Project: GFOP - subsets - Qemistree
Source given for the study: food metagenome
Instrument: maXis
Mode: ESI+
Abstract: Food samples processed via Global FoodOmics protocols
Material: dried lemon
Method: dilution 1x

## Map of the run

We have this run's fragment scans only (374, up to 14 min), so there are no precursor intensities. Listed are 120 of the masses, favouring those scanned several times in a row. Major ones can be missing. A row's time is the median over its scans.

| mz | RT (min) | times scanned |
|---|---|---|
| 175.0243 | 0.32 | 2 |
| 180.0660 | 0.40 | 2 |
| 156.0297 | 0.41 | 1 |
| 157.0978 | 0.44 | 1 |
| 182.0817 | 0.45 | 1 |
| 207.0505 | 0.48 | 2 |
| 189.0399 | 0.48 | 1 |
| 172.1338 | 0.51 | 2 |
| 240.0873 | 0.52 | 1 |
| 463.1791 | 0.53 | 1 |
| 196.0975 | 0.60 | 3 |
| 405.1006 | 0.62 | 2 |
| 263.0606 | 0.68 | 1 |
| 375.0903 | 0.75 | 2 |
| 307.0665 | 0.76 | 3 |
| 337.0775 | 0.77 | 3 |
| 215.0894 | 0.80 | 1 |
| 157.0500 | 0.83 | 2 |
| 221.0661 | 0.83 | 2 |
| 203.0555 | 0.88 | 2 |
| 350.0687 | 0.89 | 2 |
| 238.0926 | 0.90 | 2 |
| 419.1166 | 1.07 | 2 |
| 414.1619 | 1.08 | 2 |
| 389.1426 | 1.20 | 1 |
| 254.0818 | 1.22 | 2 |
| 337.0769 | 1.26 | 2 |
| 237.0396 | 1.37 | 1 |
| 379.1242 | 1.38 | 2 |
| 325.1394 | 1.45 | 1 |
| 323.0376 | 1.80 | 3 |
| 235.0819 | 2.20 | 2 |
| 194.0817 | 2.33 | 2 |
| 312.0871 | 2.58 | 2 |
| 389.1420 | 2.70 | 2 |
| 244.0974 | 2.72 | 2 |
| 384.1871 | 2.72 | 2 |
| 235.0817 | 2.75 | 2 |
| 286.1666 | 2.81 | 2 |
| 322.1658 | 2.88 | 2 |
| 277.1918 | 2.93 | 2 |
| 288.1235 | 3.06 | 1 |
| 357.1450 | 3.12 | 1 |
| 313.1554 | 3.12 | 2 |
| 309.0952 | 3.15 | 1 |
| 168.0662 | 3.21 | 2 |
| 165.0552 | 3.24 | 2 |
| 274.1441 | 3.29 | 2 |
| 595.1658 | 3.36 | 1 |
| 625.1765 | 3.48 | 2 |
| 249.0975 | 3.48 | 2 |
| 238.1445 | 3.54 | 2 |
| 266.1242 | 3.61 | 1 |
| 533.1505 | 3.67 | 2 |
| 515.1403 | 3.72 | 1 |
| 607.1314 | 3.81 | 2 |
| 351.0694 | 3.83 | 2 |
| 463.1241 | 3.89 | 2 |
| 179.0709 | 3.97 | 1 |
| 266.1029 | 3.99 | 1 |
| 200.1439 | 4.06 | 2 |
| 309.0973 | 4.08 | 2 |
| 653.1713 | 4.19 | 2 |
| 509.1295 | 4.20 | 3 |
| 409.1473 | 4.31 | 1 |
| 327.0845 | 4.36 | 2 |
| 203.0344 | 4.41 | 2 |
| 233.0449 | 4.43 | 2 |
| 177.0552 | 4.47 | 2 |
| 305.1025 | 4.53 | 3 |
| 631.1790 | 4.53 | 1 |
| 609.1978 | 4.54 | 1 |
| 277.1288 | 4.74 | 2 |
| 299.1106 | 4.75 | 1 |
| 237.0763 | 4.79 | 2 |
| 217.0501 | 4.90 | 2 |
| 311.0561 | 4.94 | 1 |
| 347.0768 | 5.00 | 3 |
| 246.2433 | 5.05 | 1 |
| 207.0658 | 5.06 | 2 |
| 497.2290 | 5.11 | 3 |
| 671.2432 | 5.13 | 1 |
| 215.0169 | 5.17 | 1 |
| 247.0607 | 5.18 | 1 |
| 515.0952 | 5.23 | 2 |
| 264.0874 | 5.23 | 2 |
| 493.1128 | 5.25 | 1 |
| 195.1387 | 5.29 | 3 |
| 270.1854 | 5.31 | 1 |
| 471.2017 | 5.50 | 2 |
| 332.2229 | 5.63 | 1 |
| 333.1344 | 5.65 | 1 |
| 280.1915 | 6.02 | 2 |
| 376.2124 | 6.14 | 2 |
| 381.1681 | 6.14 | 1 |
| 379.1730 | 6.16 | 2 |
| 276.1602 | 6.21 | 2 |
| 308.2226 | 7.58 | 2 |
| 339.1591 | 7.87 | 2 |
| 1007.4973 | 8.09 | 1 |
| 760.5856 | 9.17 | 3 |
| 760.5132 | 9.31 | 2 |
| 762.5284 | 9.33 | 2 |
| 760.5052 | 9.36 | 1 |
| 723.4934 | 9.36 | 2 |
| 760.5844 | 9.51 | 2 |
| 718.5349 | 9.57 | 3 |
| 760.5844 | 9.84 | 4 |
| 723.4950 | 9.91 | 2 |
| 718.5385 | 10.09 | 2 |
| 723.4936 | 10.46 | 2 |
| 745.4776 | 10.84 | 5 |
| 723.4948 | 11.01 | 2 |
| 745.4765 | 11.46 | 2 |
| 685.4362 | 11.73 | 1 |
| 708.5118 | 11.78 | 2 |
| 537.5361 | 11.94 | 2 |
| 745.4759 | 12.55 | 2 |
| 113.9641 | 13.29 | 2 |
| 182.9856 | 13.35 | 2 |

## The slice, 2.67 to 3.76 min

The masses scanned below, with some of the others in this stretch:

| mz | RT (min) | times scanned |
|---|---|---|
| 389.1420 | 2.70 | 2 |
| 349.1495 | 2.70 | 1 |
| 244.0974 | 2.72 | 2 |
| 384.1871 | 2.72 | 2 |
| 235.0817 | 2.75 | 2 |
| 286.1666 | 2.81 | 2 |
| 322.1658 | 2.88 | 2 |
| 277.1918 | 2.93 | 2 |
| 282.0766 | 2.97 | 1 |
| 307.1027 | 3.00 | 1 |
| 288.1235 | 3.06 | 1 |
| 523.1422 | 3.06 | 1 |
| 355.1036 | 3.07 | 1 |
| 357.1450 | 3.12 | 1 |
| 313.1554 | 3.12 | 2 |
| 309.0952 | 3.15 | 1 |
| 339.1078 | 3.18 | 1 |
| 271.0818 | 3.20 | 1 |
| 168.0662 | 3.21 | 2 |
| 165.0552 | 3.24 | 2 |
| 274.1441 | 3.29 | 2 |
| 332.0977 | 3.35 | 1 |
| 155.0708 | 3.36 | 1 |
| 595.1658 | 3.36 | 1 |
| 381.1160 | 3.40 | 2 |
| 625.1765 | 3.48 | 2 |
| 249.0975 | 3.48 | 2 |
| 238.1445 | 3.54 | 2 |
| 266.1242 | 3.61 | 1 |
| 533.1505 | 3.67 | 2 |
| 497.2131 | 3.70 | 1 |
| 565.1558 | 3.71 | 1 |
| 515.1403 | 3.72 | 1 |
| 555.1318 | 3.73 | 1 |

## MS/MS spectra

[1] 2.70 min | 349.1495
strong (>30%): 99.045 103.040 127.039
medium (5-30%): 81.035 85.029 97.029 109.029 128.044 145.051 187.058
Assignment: The ion is C15H25O9+.
Peak assignments:
  145.051 C6H9O4+
  127.039 C6H7O3+
  109.029 C6H5O2+
  103.040 C4H7O3+
  99.045 C5H7O2+
  97.029 C5H5O2+
  85.029 C4H5O2+

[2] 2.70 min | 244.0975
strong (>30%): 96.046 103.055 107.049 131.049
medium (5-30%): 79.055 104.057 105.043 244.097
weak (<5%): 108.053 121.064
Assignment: The ion is C14H14NO3+.
Peak assignments:
  244.097 C14H14NO3+ (precursor)
  131.049 C9H7O+
  121.064 C8H9O+
  107.049 C7H7O+
  103.055 C8H7+
  96.046 C5H6NO+
  79.055 C6H7+

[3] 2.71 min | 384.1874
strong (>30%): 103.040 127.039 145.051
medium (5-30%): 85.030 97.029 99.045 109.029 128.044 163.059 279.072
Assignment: Ion C15H30NO10+, likely [M+NH4]+ of C15H26O10; structure open. Class: Saccharolipids.
Candidates for C15H26O10 [M+NH4]+, with the chance of each:
  CC(C)OC1OC(COC(=O)CC(C)(O)CC(=O)O)C(O)C(O)C1O: 0.22
  CC(C)OC1OC(CO)C(OC(=O)CC(C)(O)CC(=O)O)C(O)C1O: 0.13
  other: 0.65
Peak assignments:
  127.039 C6H7O3+
  109.029 C6H5O2+
  103.040 C4H7O3+
  99.045 C5H7O2+
  97.029 C5H5O2+

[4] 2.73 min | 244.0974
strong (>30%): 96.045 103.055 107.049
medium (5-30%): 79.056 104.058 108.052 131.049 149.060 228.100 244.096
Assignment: The ion is C14H14NO3+.
Peak assignments:
  244.096 C14H14NO3+ (precursor)
  149.060 C9H9O2+ (loss of C5H5NO)
  131.049 C9H7O+
  107.049 C7H7O+
  103.055 C8H7+
  96.045 C5H6NO+

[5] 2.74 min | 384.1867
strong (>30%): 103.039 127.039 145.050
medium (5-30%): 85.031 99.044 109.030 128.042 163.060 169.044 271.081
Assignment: Ion C15H30NO10+, likely [M+NH4]+ of C15H26O10; structure open. Class: Saccharolipids.
Candidates for C15H26O10 [M+NH4]+, with the chance of each:
  CC(C)OC1OC(COC(=O)CC(C)(O)CC(=O)O)C(O)C(O)C1O: 0.22
  CC(C)OC1OC(CO)C(OC(=O)CC(C)(O)CC(=O)O)C(O)C1O: 0.13
  other: 0.65
Peak assignments:
  271.081 C12H15O7+
  163.060 C6H11O5+
  145.050 C6H9O4+
  127.039 C6H7O3+
  109.030 C6H5O2+
  103.039 C4H7O3+
  99.044 C5H7O2+

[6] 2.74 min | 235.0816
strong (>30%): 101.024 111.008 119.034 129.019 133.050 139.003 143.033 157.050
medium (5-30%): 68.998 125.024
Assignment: Ion C9H15O7+, likely [M+H]+ of C9H14O7; structure open. Class: Carboxylic acids and derivatives.
Candidates for C9H14O7 [M+H]+, with the chance of each:
  Trimethyl citrate, COC(=O)CC(O)(CC(=O)OC)C(=O)OC: 0.08
  3-ethoxycarbonyl-3-hydroxy-5-methoxy-5-oxopentanoic acid, CCOC(=O)C(O)(CC(=O)O)CC(=O)OC: 0.06
  other: 0.86
Peak assignments:
  157.050 C7H9O4+ (loss of C2H6O3)
  133.050 C5H9O4+
  129.019 C5H5O4+
  125.024 C6H5O3+
  119.034 C4H7O4+
  111.008 C5H3O3+
  101.024 C4H5O3+
  68.998 C3HO2+

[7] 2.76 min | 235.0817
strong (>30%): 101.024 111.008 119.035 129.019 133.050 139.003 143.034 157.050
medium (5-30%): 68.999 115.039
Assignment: Ion C9H15O7+, likely [M+H]+ of C9H14O7; structure open.
Candidates for C9H14O7 [M+H]+, with the chance of each:
  Trimethyl citrate, COC(=O)CC(O)(CC(=O)OC)C(=O)OC: 0.08
  3-ethoxycarbonyl-3-hydroxy-5-methoxy-5-oxopentanoic acid, CCOC(=O)C(O)(CC(=O)O)CC(=O)OC: 0.06
  other: 0.86
Peak assignments:
  157.050 C7H9O4+ (loss of C2H6O3)
  143.034 C6H7O4+ (loss of C3H8O3)
  133.050 C5H9O4+
  129.019 C5H5O4+
  119.035 C4H7O4+
  115.039 C5H7O3+
  111.008 C5H3O3+
  101.024 C4H5O3+

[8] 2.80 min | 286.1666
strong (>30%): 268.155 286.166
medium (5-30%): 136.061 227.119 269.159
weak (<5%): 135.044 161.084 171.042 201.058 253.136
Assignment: Losses from the precursor: H2O to 268.155. Formula candidates: C14H24NO5+, score 0.59. The first would be C14H23NO5 as [M+H]+. Assuming C14H24NO5+: assigned product ions: 268.155 C14H22NO4+, 136.061 C4H10NO4+, 135.044 C8H7O2+. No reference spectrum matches.

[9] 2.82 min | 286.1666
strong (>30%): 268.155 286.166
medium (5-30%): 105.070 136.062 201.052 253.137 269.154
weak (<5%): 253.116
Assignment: Formula candidates: C14H24NO5+, score 0.60. The first would be C14H23NO5 as [M+H]+. Assuming C14H24NO5+: assigned ions: 268.155 C14H22NO4+, 136.062 C4H10NO4+, 105.070 C8H9+. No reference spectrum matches.

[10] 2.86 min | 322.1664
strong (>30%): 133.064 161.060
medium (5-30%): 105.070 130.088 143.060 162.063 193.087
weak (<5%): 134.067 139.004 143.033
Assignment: Low-mass fragments fit 143.060 C9H7N2+, 105.070 C8H9+. No confident formula. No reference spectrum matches.

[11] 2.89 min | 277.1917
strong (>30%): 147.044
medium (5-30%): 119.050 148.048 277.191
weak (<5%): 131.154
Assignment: Ion C16H25N2O2+, likely [M+H]+ of C16H24N2O2; structure open. Class: Cinnamic acids and derivatives.
Candidates for C16H24N2O2 [M+H]+, with the chance of each:
  NCCCCCCCNC(=O)C=Cc1ccc(O)cc1 (in silico): 0.05
  CN(C)CCCCCNC(=O)C=Cc1ccc(O)cc1 (in silico): 0.05
  CCN(CC)CCCNC(=O)C=Cc1ccc(O)cc1: 0.05
  other: 0.85
Peak assignments:
  277.191 C16H25N2O2+ (precursor)
  147.044 C9H7O2+
  119.050 C8H7O+

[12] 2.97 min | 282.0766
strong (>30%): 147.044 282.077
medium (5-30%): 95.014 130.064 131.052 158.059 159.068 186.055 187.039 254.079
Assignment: The ion is C16H12NO4+.
Peak assignments:
  282.077 C16H12NO4+ (precursor)
  187.039 C11H7O3+ (loss of C5H5NO)
  186.055 C11H8NO2+ (loss of C5H4O2)
  159.068 C10H9NO+•
  147.044 C9H7O2+
  95.014 C5H3O2+

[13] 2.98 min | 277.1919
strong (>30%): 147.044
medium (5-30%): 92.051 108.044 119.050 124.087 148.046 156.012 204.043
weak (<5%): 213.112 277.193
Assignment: Ion C16H25N2O2+, likely [M+H]+ of C16H24N2O2; structure open. Class: Cinnamic acids and derivatives.
Candidates for C16H24N2O2 [M+H]+, with the chance of each:
  NCCCCCCCNC(=O)C=Cc1ccc(O)cc1 (in silico): 0.17
  other: 0.83
Peak assignments:
  277.193 C16H25N2O2+ (precursor)
  147.044 C9H7O2+
  119.050 C8H7O+

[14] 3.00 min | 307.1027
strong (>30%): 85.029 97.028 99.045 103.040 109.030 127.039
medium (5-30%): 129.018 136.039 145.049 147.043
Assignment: The ion is C12H19O9+.
Peak assignments:
  145.049 C6H9O4+
  129.018 C5H5O4+
  127.039 C6H7O3+
  109.030 C6H5O2+
  99.045 C5H7O2+
  97.028 C5H5O2+
  85.029 C4H5O2+

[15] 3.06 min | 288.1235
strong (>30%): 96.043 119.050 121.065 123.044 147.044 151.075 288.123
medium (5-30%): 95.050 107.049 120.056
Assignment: The ion is C16H18NO4+.
Peak assignments:
  288.123 C16H18NO4+ (precursor)
  151.075 C9H11O2+
  147.044 C9H7O2+
  123.044 C7H7O2+
  121.065 C8H9O+
  119.050 C8H7O+
  107.049 C7H7O+
  95.050 C6H7O+

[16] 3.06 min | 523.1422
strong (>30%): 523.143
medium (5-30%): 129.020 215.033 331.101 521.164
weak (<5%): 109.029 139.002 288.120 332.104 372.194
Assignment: Ion C22H28NaO13+, likely [M+Na]+ of C22H28O13; structure open.
Candidates for C22H28O13 [M+Na]+, with the chance of each:
  COc1cc2ccc(=O)oc2cc1OC1OC(COC2OC(C)C(O)C(O)C2O)C(O)C(O)C1O: 0.31
  COc1cc(OC2OC(COC3OC(C)C(O)C(O)C3O)C(O)C(O)C2O)c2oc(=O)ccc2c1: 0.14
  other: 0.55
Peak assignments:
  523.143 C22H28NaO13+ (precursor)
  331.101 C12H20NaO9+
  288.120 C13H20O7+•
  215.033 C10H8NaO4+
  139.002 C4H4NaO4+
  129.020 C5H5O4+
  109.029 C6H5O2+

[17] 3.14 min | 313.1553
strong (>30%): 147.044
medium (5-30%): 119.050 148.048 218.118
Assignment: Ion C18H21N2O3+, likely [M+H]+ of C18H20N2O3; structure open.
Candidates for C18H20N2O3 [M+H]+, with the chance of each:
  O=C(C=Cc1ccc(O)cc1)NCCCCn1ccccc1=O (in silico): 0.14
  other: 0.86
Peak assignments:
  218.118 C13H16NO2+ (loss of C5H5NO)
  147.044 C9H7O2+
  119.050 C8H7O+

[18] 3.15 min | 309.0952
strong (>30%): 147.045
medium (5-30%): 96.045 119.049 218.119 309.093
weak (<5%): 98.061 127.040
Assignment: Low-mass fragments fit 96.045 C5H6NO+. No confident formula. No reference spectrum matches.

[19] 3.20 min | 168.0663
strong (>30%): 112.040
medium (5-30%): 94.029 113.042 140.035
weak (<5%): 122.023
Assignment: Ion C8H10NO3+, likely [M+H]+ of C8H9NO3; structure open.
Candidates for C8H9NO3 [M+H]+, with the chance of each:
  ethyl 5-hydroxypyridine-2-carboxylate, CCOC(=O)c1ccc(O)cn1: 0.11
  other: 0.89
Peak assignments:
  140.035 C6H6NO3+ (loss of C2H4)
  122.023 C6H4NO2+ (loss of C2H6O)
  112.040 C5H6NO2+ (loss of C3H4O)
  94.029 C5H4NO+ (loss of C3H6O2)

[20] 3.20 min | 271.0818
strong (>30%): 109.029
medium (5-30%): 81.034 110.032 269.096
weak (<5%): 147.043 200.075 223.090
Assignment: The ion is C12H15O7+.
Peak assignments:
  109.029 C6H5O2+
  81.034 C5H5O+

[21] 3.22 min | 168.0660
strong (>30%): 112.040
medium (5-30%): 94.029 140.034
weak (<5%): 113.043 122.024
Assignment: Ion C8H10NO3+, likely [M+H]+ of C8H9NO3; structure open. Class: Pyridines and derivatives.
Candidates for C8H9NO3 [M+H]+, with the chance of each:
  ethyl 5-hydroxypyridine-2-carboxylate, CCOC(=O)c1ccc(O)cn1: 0.11
  other: 0.89
Peak assignments:
  140.034 C6H6NO3+ (loss of C2H4)
  112.040 C5H6NO2+ (loss of C3H4O)
  94.029 C5H4NO+ (loss of C3H6O2)

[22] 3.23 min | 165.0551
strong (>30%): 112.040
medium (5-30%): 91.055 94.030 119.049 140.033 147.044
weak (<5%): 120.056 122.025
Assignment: The ion is C9H9O3+. Much of the strong signal is not assigned to this ion.

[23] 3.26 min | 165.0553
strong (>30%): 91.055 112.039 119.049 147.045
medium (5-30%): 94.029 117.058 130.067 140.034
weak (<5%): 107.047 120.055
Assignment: The ion is C9H9O3+. Class: Cinnamic acids and derivatives.
Peak assignments:
  147.045 C9H7O2+ (loss of H2O)
  119.049 C8H7O+ (loss of CH2O2)
  91.055 C7H7+ (loss of C2H2O3)

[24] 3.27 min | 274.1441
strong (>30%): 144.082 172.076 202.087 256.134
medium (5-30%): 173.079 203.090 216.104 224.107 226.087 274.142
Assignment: Ion C16H20NO3+, likely [M+H]+ of C16H19NO3; structure open. Class: Quinolines and derivatives.
Candidates, with the chance of each:
  COc1c(CC2OC2(C)C)c(=O)n(C)c2ccccc12 as [M+H]+: 0.14
  Edulinine, COc1c(CC(O)C(C)(C)O)c(=O)n(C)c2ccccc12 as [M+H-H2O]+: 0.11
  Orijanone, COc1c(CC(=O)C(C)C)c(=O)n(C)c2ccccc12 as [M+H]+: 0.11
  COc1c2c(nc3c(C)cccc13)OC(C(C)(C)O)C2 as [M+H]+ (in silico): 0.06
  other: 0.58
Peak assignments:
  274.142 C16H20NO3+ (precursor)
  256.134 C16H18NO2+ (loss of H2O)
  226.087 C14H12NO2+
  224.107 C15H14NO+
  202.087 C12H12NO2+ (loss of C4H8O)
  172.076 C11H10NO+
  144.082 C10H10N+

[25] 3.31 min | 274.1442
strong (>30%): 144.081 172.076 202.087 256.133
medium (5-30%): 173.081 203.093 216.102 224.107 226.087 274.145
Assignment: Ion C16H20NO3+, likely [M+H]+ of C16H19NO3; structure open. Class: Quinolines and derivatives.
Candidates, with the chance of each:
  COc1c(CC2OC2(C)C)c(=O)n(C)c2ccccc12 as [M+H]+: 0.14
  Edulinine, COc1c(CC(O)C(C)(C)O)c(=O)n(C)c2ccccc12 as [M+H-H2O]+: 0.11
  Orijanone, COc1c(CC(=O)C(C)C)c(=O)n(C)c2ccccc12 as [M+H]+: 0.11
  COc1c2c(nc3c(C)cccc13)OC(C(C)(C)O)C2 as [M+H]+ (in silico): 0.06
  other: 0.58
Peak assignments:
  274.145 C16H20NO3+ (precursor)
  256.133 C16H18NO2+ (loss of H2O)
  226.087 C14H12NO2+
  224.107 C15H14NO+
  216.102 C13H14NO2+ (loss of C3H6O)
  202.087 C12H12NO2+ (loss of C4H8O)
  172.076 C11H10NO+
  144.081 C10H10N+

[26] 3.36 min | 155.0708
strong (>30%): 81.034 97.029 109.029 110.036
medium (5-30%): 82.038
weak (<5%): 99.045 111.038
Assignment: Ion C8H11O3+, likely [M+H]+ of C8H10O3; structure open.
Candidates for C8H10O3 [M+H]+, with the chance of each:
  2-ethoxybenzene-1,4-diol, CCOc1cc(O)ccc1O: 0.26
  5-(ethoxymethyl)furan-2-carbaldehyde, CCOCc1ccc(C=O)o1: 0.09
  other: 0.65
Peak assignments:
  110.036 C6H6O2+•
  109.029 C6H5O2+ (loss of C2H6O)
  97.029 C5H5O2+ (loss of C3H6O)
  81.034 C5H5O+ (loss of C3H6O2)

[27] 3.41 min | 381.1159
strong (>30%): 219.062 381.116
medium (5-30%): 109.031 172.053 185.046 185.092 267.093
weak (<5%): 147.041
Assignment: The ion is C16H22NaO9+. This scan alone may not settle the call.

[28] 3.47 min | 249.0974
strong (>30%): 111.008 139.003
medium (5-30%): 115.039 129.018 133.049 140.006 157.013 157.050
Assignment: Ion C10H17O7+, likely [M+H]+ of C10H16O7; structure open. Much of the strong signal is not assigned to this ion.

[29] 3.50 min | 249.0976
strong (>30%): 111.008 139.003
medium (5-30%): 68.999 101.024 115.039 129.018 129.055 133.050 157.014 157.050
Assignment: Ion C10H17O7+, likely [M+H]+ of C10H16O7; structure open. Much of the strong signal is not assigned to this ion.

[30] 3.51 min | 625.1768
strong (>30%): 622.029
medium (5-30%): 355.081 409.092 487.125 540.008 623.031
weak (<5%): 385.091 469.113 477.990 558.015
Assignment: The ion is C28H33O16+. Much of the strong signal is not assigned to this ion.

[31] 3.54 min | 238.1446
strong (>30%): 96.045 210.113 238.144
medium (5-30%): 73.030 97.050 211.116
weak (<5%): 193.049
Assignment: Tentative composition C13H20NO3+.
Peak assignments:
  238.144 C13H20NO3+ (precursor)
  210.113 C11H16NO3+ (loss of C2H4)
  96.045 C5H6NO+

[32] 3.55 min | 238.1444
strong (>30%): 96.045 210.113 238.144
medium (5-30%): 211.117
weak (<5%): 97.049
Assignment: Tentative composition C13H20NO3+.
Peak assignments:
  238.144 C13H20NO3+ (precursor)
  210.113 C11H16NO3+ (loss of C2H4)
  96.045 C5H6NO+

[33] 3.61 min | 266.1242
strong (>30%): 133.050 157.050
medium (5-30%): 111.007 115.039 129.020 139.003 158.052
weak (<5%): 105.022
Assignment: Ion C10H20NO7+, likely [M+NH4]+ of C10H16O7; structure open. Class: Carboxylic acids and derivatives.
Candidates for C10H16O7 [M+NH4]+, with the chance of each:
  5-ethoxy-3-ethoxycarbonyl-3-hydroxy-5-oxopentanoic acid, CCOC(=O)CC(O)(CC(=O)O)C(=O)OCC: 0.28
  CCOC(=O)CC(O)(CC(=O)OCC)C(=O)O: 0.11
  2-ethoxy-2-(2-ethoxy-2-oxoethyl)butanedioic acid, CCOC(=O)CC(CC(=O)O)(OCC)C(=O)O: 0.04
  3-ethoxycarbonyl-3,5-dimethoxy-5-oxopentanoic acid, CCOC(=O)C(CC(=O)O)(CC(=O)OC)OC: 0.03
  other: 0.54
Peak assignments:
  157.050 C7H9O4+
  133.050 C5H9O4+
  129.020 C5H5O4+
  115.039 C5H7O3+
  111.007 C5H3O3+

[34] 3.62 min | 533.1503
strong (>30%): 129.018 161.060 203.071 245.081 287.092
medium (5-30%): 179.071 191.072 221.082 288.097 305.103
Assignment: No confident formula. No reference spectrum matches.

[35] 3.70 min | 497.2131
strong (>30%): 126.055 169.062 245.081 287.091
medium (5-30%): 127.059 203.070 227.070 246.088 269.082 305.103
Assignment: Low-mass fragments fit 126.055 C6H8NO2+. No confident formula. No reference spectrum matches.

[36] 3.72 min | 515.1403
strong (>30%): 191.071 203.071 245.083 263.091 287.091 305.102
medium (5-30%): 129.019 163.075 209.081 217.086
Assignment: Tentative composition C22H27O14+.
Peak assignments:
  305.102 C16H17O6+
  287.091 C16H15O5+
  245.083 C14H13O4+
  217.086 C13H13O3+
  209.081 C11H13O4+
  203.071 C12H11O3+
  191.071 C11H11O3+
  163.075 C10H11O2+
  129.019 C5H5O4+

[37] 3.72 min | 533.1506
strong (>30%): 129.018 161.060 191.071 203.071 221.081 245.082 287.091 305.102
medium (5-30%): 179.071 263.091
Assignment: Tentative composition C22H29O15+. Another ion of the same compound would help confirm this.
Peak assignments:
  305.102 C16H17O6+
  287.091 C16H15O5+
  263.091 C14H15O5+
  245.082 C14H13O4+
  221.081 C12H13O4+
  203.071 C12H11O3+
  191.071 C11H11O3+
  179.071 C10H11O3+
  161.060 C10H9O2+
  129.018 C5H5O4+

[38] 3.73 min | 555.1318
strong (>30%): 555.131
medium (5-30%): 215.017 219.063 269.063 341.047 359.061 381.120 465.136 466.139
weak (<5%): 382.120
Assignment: Tentative composition C22H28NaO15+.
Peak assignments:
  555.131 C22H28NaO15+ (precursor)
  465.136 C20H26NaO11+ (loss of C2H2O4)
  381.120 C18H21O9+
  341.047 C12H14NaO10+
  269.063 C10H14NaO7+
  219.063 C10H12NaO4+
  215.017 C6H8NaO7+

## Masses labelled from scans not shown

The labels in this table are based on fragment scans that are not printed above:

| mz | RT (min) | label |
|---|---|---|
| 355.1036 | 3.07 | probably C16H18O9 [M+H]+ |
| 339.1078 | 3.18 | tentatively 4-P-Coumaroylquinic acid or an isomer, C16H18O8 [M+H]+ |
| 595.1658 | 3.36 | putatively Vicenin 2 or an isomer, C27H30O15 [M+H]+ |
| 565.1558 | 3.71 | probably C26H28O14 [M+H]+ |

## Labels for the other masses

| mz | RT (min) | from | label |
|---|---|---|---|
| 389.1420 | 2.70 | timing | probably [M+Na]+ of the molecule that gives 384.1871 (C15H26O10) |
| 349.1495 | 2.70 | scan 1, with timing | probably [M+H-H2O]+ of the molecule that gives 384.1871 (C15H26O10) |
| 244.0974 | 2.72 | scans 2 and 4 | C14H14NO3+ |
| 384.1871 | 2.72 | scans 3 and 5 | probably C15H26O10 [M+NH4]+ |
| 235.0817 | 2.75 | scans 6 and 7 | probably C9H14O7 [M+H]+ |
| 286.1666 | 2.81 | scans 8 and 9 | unknown |
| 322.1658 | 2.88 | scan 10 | unknown |
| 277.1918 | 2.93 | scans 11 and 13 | probably C16H24N2O2 [M+H]+ |
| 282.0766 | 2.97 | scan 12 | C16H12NO4+ |
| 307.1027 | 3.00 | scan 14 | C12H19O9+ |
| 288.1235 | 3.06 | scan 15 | C16H18NO4+ |
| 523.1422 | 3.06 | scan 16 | probably C22H28O13 [M+Na]+ |
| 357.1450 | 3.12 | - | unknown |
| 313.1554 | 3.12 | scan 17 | probably C18H20N2O3 [M+H]+ |
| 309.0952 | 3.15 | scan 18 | unknown |
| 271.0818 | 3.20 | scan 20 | C12H15O7+ |
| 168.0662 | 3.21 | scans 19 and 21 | probably C8H9NO3 [M+H]+ |
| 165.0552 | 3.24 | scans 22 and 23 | probably C9H9O3+ (the spectrum may be mixed) |
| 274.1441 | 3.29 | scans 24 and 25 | probably C16H19NO3 [M+H]+ |
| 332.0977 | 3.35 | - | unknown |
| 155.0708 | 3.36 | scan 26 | probably C8H10O3 [M+H]+ |
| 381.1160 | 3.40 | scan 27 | probably C16H22NaO9+ |
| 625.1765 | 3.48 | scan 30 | probably C28H33O16+ (the spectrum may be mixed) |
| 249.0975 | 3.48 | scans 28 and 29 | probably C10H16O7 [M+H]+ (the spectrum may be mixed) |
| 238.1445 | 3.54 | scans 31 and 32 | tentatively C13H20NO3+ |
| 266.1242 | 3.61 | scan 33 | probably C10H16O7 [M+NH4]+ |
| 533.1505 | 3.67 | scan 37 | tentatively C22H29O15+ |
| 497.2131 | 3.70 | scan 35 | unknown |
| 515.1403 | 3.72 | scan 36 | tentatively C22H27O14+ |
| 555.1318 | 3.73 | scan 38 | tentatively C22H28NaO15+ |

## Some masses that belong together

- At 2.72 min, 3 masses probably come from one molecule, C15H26O10: 384.1871 [M+NH4]+, 389.1420 [M+Na]+ and 349.1495 [M+H-H2O]+.